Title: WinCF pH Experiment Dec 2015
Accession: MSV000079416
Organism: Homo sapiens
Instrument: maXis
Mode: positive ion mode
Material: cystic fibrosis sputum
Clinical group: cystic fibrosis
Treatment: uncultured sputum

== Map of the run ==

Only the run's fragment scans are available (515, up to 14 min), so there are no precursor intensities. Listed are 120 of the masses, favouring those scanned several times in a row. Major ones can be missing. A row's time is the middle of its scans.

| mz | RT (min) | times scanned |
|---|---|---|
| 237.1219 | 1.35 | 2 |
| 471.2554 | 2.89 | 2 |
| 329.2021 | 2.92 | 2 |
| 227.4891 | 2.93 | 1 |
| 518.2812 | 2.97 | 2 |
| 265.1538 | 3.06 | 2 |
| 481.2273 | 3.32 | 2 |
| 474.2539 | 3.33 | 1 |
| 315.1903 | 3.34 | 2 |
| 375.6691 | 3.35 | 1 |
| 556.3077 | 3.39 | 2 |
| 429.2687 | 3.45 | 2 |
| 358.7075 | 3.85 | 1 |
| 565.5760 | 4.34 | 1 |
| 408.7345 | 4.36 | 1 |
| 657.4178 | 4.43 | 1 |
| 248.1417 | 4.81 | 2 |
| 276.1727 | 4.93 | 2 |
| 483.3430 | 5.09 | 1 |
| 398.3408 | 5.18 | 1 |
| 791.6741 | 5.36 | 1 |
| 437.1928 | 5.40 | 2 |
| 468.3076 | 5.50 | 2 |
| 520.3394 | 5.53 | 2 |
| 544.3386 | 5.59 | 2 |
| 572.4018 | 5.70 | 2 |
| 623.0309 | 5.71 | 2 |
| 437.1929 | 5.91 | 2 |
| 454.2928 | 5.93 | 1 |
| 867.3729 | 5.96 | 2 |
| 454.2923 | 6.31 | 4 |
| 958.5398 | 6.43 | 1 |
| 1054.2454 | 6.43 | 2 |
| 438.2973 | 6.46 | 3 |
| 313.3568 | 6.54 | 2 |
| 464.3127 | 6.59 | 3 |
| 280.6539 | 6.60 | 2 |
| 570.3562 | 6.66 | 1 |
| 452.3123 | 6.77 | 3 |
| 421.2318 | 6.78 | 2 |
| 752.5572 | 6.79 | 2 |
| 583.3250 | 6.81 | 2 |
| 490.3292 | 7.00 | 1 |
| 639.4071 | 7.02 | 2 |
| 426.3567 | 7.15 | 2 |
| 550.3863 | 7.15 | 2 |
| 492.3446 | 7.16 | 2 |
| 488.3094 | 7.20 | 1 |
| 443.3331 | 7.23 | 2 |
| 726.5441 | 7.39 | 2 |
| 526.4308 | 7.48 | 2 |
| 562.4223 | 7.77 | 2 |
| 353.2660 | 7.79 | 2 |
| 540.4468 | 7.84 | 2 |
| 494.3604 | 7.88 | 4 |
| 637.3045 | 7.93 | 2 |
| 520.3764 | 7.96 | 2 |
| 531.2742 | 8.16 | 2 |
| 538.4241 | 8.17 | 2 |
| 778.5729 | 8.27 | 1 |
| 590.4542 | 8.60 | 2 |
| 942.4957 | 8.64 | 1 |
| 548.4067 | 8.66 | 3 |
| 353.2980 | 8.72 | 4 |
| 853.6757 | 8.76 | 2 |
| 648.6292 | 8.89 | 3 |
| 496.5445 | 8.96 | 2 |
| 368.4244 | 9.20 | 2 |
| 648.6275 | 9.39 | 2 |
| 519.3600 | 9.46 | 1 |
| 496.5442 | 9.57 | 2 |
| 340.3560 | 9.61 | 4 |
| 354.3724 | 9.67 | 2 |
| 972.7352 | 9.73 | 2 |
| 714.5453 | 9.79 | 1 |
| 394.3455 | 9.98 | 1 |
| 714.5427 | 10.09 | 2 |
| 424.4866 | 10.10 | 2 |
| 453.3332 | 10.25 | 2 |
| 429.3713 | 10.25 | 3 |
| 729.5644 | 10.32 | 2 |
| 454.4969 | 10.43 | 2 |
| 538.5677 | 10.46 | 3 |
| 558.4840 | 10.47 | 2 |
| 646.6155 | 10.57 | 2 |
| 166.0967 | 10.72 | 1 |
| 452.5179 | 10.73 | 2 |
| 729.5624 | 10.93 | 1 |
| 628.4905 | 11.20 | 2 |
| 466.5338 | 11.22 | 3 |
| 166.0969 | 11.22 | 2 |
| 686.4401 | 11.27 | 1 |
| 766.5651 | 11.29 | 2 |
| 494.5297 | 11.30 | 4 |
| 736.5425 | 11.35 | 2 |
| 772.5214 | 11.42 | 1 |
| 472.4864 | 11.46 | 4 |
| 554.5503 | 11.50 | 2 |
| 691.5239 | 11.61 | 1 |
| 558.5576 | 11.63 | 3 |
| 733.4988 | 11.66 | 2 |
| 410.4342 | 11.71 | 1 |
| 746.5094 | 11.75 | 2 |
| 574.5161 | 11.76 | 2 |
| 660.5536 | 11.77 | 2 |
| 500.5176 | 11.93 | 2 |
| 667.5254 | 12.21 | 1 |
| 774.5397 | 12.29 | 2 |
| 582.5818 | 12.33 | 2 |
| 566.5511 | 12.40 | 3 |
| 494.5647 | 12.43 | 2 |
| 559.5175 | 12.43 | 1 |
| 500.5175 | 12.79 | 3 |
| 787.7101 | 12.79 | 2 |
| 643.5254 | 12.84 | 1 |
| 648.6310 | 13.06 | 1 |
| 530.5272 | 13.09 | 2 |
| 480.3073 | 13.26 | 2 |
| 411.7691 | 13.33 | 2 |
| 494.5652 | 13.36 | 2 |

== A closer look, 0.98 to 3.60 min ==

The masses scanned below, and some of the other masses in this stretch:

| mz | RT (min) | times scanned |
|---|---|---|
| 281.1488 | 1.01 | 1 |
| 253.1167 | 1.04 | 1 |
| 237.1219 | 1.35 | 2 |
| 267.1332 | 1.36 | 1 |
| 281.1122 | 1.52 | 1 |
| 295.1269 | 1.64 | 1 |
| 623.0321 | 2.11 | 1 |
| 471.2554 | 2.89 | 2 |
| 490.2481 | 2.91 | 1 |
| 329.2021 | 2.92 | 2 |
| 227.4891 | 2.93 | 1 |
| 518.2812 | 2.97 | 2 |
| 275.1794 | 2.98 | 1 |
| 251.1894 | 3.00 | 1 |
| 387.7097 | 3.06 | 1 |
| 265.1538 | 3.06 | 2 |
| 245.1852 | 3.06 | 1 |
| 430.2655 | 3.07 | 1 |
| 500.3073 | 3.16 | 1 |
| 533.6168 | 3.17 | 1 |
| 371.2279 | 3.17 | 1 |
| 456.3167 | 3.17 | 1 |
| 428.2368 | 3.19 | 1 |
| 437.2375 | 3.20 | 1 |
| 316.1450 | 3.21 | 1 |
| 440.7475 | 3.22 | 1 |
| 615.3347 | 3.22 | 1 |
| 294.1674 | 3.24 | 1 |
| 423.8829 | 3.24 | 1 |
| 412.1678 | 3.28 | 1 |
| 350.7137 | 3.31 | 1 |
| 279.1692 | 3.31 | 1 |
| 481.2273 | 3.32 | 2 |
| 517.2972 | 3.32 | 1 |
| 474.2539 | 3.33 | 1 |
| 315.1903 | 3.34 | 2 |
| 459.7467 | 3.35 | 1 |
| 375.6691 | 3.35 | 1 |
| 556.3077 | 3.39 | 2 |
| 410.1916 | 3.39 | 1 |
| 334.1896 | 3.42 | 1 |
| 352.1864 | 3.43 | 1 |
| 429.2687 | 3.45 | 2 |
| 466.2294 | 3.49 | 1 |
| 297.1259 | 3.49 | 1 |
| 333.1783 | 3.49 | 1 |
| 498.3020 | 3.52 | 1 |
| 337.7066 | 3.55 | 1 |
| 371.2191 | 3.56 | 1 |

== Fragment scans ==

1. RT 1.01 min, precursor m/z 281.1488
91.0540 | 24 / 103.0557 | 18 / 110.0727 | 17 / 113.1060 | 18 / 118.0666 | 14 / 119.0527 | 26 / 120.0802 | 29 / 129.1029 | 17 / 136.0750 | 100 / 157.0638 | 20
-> Fragments: 157.0638 C11H9O+, 136.0750 C8H10NO+, 120.0802 C8H10N+, 91.0540 C7H7+. Tentative composition C14H21N2O4+. Estimated probability 0.63.

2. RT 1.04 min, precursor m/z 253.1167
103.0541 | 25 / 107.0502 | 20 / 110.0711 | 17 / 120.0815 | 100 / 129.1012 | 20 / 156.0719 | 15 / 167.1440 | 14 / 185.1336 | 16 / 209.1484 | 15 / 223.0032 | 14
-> Tentative composition C12H17N2O4+. This spectrum alone may not be enough to confirm it.

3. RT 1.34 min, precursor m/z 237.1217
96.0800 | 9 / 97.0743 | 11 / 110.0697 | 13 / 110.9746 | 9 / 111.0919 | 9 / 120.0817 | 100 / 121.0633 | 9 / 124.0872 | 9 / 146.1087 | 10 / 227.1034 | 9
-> C12H17N2O3+; most likely C12H16N2O3 as [M+H]+. No structure assigned.

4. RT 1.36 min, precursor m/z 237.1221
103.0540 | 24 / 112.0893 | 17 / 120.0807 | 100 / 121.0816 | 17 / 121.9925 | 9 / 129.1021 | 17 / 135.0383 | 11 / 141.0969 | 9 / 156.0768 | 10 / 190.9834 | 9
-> C12H17N2O3+; most likely C12H16N2O3 as [M+H]+. No structure assigned. Estimated probability 0.89. Likely class: Carboxylic acids and derivatives.

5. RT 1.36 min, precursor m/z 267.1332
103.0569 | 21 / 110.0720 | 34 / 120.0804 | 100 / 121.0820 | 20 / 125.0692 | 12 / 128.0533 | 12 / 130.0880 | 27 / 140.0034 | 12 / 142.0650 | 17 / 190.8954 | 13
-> Small ions: 120.0804 C8H10N+. Commonly read as 120.0804 (phenylalanine immonium), though other structures fit.

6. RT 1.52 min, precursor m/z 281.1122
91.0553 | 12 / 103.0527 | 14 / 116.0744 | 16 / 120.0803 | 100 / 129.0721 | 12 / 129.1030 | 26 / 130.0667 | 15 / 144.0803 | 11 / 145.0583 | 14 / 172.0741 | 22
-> Tentative composition C13H17N2O5+. Estimated probability 0.58.
Chance of each structure for C13H16N2O5 [M+H]+: 15% H-phe-asp-oh, NC(Cc1ccccc1)C(=O)NC(CC(=O)O)C(=O)O; 10% Asp-Phe, NC(CC(=O)O)C(=O)NC(Cc1ccccc1)C(=O)O; 5% beta-aspartyl-phenylalanine, NC(CC(=O)NC(Cc1ccccc1)C(=O)O)C(=O)O; 70% other

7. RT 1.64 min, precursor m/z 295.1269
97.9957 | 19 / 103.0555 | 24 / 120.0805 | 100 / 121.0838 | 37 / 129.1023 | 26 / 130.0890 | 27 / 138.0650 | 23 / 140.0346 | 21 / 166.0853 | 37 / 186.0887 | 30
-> Precursor loses C5H7NO3 to 166.0853. Fragments: 166.0853 C9H12NO2+, 120.0805 C8H10N+. C14H19N2O5+; most likely C14H18N2O5 as [M+H]+. No structure assigned.

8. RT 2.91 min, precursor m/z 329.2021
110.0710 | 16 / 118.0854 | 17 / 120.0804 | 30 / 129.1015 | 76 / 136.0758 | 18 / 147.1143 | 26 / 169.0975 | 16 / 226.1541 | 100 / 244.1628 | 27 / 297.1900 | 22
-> Small ions: 136.0758 C8H10NO+, 120.0804 C8H10N+, 118.0854 C5H12NO2+. Commonly read as 136.0758 (tyrosine immonium), 120.0804 (phenylalanine immonium), though other structures fit.

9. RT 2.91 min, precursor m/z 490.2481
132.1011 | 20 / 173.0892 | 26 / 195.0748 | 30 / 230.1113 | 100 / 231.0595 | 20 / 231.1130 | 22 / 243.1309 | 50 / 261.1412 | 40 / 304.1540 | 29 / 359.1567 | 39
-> Peaks explained: 304.1540 C17H22NO4+, 230.1113 C9H16N3O4+, 195.0748 C9H11N2O3+, 132.1011 C6H14NO2+. Tentative composition C20H36N5O9+. Estimated probability 0.58.

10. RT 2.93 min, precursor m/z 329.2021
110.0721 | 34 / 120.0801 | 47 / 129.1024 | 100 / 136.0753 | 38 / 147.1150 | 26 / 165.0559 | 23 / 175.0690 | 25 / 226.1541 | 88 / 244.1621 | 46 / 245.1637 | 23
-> Small ions: 129.1024 C6H13N2O+, 120.0801 C8H10N+. Commonly read as 120.0801 (phenylalanine immonium), though other structures fit.

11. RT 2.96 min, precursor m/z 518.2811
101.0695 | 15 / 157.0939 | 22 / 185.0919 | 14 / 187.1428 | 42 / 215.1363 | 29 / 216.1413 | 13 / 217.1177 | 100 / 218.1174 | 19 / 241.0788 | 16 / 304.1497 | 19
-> Tentative composition C22H40N5O9+. This spectrum alone may not be enough to confirm it. Estimated probability 0.64.

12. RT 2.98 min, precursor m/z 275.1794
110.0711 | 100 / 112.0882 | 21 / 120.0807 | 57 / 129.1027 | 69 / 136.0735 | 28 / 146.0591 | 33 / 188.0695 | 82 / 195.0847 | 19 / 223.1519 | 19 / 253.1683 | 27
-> Small ions: 129.1027 C6H13N2O+.

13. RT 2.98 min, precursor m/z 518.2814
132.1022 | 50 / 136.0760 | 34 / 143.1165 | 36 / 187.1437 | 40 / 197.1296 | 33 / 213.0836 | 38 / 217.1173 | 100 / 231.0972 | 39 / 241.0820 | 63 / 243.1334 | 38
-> Small ions: 136.0760 C8H10NO+, 132.1022 C6H14NO2+. Commonly read as 136.0760 (tyrosine immonium), though other structures fit.

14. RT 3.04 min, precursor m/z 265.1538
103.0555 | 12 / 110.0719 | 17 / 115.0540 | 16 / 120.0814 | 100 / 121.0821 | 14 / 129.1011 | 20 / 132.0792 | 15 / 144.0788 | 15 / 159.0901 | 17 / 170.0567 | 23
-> Fragment formulas: 159.0901 C10H11N2+, 132.0792 C9H10N+, 129.1011 C6H13N2O+, 120.0814 C8H10N+, 115.0540 C9H7+. C14H21N2O3+; most likely C14H20N2O3 as [M+H]+. No structure assigned. Estimated probability 0.88. Likely class: Carboxylic acids and derivatives.

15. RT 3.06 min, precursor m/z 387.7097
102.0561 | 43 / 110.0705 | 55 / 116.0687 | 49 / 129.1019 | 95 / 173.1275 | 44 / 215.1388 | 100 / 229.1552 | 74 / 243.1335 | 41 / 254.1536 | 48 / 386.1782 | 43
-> No confident match or formula.

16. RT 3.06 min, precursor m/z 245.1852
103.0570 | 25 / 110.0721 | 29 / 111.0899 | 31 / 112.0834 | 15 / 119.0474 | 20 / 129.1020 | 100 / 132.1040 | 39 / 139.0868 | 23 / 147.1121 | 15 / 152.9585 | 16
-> Small ions: 147.1121 C6H15N2O2+.

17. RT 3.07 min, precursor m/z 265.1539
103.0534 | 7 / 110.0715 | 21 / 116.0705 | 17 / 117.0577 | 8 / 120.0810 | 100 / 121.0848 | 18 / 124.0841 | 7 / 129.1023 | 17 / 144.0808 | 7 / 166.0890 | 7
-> C14H21N2O3+; most likely C14H20N2O3 as [M+H]+. No structure assigned. Estimated probability 0.85.

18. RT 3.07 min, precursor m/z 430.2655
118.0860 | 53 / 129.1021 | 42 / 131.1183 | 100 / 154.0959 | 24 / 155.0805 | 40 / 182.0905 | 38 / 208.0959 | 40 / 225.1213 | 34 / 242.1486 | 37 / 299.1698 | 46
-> Small ions: 131.1183 C6H15N2O+, 118.0860 C5H12NO2+.

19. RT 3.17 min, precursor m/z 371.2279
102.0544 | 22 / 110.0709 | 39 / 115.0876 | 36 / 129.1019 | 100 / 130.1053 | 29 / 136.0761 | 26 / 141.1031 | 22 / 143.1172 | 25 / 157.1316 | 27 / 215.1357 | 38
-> Small ions: 136.0761 C8H10NO+, 102.0544 C4H8NO2+. Commonly read as 136.0761 (tyrosine immonium), though other structures fit.

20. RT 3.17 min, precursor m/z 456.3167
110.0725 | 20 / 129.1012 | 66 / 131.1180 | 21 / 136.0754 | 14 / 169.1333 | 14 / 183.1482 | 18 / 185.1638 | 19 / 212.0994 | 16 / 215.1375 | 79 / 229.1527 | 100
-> Small ions: 131.1180 C6H15N2O+.

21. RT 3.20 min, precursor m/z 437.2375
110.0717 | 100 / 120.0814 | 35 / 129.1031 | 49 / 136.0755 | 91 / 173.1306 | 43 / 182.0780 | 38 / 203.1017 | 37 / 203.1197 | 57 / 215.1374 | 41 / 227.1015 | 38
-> Small ions: 120.0814 C8H10N+. Commonly read as 120.0814 (phenylalanine immonium), though other structures fit.

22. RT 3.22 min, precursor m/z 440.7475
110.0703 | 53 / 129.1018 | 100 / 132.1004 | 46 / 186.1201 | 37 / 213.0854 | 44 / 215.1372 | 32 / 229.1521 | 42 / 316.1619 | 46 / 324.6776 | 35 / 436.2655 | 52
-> Small ions: 110.0703 C5H8N3+. Commonly read as 110.0703 (histidine immonium), though other structures fit.

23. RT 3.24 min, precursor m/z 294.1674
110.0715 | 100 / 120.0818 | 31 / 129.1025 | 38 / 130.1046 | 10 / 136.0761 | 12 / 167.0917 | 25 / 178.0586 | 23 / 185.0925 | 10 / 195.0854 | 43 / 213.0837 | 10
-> Small ions: 129.1025 C6H13N2O+.

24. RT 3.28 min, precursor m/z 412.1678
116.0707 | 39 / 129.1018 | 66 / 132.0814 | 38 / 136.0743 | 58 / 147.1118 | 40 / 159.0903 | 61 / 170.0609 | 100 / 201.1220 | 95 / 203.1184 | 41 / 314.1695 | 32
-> Small ions: 147.1118 C6H15N2O2+, 132.0814 C9H10N+, 116.0707 C5H10NO2+.

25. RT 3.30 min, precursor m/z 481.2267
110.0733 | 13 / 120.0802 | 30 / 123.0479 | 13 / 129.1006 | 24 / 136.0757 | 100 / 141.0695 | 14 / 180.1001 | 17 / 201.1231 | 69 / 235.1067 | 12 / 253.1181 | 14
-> Small ions: 141.0695 C11H9+, 136.0757 C8H10NO+, 120.0802 C8H10N+. Commonly read as 136.0757 (tyrosine immonium), 120.0802 (phenylalanine immonium), though other structures fit.

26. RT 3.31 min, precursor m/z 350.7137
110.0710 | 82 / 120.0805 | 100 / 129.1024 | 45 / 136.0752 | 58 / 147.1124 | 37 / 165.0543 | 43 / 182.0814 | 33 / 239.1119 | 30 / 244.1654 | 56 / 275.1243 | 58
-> Small ions: 129.1024 C6H13N2O+, 120.0805 C8H10N+. Commonly read as 120.0805 (phenylalanine immonium), though other structures fit.

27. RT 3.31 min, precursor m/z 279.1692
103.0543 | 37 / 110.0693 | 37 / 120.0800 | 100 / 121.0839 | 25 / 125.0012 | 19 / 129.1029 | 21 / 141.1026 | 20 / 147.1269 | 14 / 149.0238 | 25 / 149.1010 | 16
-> Tentative composition C15H23N2O3+.

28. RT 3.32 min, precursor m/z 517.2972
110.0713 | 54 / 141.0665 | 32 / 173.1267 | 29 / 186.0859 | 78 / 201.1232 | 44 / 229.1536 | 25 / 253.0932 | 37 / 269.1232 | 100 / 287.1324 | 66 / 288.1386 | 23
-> Not annotated.

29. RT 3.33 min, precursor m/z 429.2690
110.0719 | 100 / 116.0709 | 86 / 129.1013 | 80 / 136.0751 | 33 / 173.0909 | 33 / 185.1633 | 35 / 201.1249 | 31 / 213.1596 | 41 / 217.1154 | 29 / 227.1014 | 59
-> Tentative composition C20H37N4O6+. This spectrum alone may not be enough to confirm it. Estimated probability 0.61.

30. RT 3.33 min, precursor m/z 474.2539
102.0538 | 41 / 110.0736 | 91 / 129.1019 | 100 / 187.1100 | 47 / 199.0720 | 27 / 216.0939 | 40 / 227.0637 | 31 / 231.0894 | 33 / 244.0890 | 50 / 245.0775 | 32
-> Small ions: 102.0538 C4H8NO2+.

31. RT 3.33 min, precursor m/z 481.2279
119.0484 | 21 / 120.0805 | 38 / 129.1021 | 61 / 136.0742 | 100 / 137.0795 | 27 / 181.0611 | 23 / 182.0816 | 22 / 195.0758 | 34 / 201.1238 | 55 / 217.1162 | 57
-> Small ions: 120.0805 C8H10N+. Commonly read as 120.0805 (phenylalanine immonium), though other structures fit.

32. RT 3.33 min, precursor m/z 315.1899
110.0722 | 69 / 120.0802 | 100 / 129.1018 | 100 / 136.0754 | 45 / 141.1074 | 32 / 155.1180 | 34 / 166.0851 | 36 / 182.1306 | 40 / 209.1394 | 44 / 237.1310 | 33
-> Small ions: 155.1180 C8H15N2O+, 120.0802 C8H10N+. Commonly read as 120.0802 (phenylalanine immonium), though other structures fit.

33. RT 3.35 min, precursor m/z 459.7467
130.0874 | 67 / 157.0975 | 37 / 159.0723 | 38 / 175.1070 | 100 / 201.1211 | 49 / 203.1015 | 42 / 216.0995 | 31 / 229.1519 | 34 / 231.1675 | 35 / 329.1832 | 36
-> No annotation.

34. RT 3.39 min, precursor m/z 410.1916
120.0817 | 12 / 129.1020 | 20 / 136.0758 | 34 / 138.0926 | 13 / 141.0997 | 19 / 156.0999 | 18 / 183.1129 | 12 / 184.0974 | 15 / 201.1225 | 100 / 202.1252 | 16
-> Tentative composition C19H28N3O7+. Estimated probability 0.60.

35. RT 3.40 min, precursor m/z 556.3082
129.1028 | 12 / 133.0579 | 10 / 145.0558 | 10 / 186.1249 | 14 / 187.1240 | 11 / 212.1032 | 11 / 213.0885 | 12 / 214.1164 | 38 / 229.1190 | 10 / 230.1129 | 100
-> Small ions: 129.1028 C6H13N2O+.

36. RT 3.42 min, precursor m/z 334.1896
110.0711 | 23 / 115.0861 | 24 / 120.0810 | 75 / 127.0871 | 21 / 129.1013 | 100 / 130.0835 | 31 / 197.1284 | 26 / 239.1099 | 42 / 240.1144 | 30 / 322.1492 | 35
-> Small ions: 127.0871 C6H11N2O+, 120.0810 C8H10N+, 115.0861 C5H11N2O+. Commonly read as 120.0810 (phenylalanine immonium), though other structures fit. Formula candidates: C13H28N5O3S+, score 0.28.

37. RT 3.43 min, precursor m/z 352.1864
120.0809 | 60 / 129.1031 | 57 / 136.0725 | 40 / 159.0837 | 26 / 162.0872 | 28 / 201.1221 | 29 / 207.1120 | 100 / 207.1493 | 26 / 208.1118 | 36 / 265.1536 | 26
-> Small ions: 120.0809 C8H10N+. Commonly read as 120.0809 (phenylalanine immonium), though other structures fit.

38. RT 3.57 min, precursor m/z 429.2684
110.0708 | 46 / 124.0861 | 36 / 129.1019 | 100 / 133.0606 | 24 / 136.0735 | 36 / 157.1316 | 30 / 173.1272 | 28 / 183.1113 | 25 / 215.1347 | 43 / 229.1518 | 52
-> No confident match or formula.

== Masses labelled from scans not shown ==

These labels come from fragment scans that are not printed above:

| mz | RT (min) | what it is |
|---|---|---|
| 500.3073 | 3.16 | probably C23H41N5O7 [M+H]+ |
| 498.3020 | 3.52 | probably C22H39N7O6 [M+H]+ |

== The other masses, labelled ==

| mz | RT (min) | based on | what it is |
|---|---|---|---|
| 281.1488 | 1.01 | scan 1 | tentatively C14H21N2O4+ |
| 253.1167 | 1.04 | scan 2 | tentatively C12H17N2O4+ |
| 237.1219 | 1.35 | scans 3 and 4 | probably C12H16N2O3 [M+H]+ |
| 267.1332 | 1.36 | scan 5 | unassigned |
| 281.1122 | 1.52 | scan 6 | tentatively C13H17N2O5+ |
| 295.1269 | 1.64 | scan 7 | probably C14H18N2O5 [M+H]+ |
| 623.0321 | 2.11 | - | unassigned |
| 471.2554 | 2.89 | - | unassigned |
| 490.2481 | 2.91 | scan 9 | tentatively C20H36N5O9+ |
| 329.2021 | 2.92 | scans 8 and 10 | unassigned |
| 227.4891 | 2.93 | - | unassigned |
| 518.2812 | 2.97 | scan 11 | tentatively C22H40N5O9+ |
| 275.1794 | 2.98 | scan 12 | unassigned |
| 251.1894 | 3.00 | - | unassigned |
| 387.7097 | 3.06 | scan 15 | unassigned |
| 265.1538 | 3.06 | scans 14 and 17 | probably C14H20N2O3 [M+H]+ |
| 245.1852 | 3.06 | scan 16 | unassigned |
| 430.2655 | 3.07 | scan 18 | unassigned |
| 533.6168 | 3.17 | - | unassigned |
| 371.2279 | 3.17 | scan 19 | unassigned |
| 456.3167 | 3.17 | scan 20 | unassigned |
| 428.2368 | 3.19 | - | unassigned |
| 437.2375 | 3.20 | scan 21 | unassigned |
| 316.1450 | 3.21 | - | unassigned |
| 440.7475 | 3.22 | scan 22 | unassigned |
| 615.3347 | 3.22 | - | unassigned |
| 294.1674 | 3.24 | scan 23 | unassigned |
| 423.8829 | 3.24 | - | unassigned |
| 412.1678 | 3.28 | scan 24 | unassigned |
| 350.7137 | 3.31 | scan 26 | unassigned |
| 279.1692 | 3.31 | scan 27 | tentatively C15H23N2O3+ |
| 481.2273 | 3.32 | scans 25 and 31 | unassigned |
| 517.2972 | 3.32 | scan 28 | unassigned |
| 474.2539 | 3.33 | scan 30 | unassigned |
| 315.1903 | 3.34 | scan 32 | unassigned |
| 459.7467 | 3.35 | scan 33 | unassigned |
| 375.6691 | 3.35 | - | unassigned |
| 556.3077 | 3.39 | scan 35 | unassigned |
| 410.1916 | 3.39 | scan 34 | tentatively C19H28N3O7+ |
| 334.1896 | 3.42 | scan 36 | unassigned |
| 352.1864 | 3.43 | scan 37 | unassigned |
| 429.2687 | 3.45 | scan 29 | tentatively C20H37N4O6+ |
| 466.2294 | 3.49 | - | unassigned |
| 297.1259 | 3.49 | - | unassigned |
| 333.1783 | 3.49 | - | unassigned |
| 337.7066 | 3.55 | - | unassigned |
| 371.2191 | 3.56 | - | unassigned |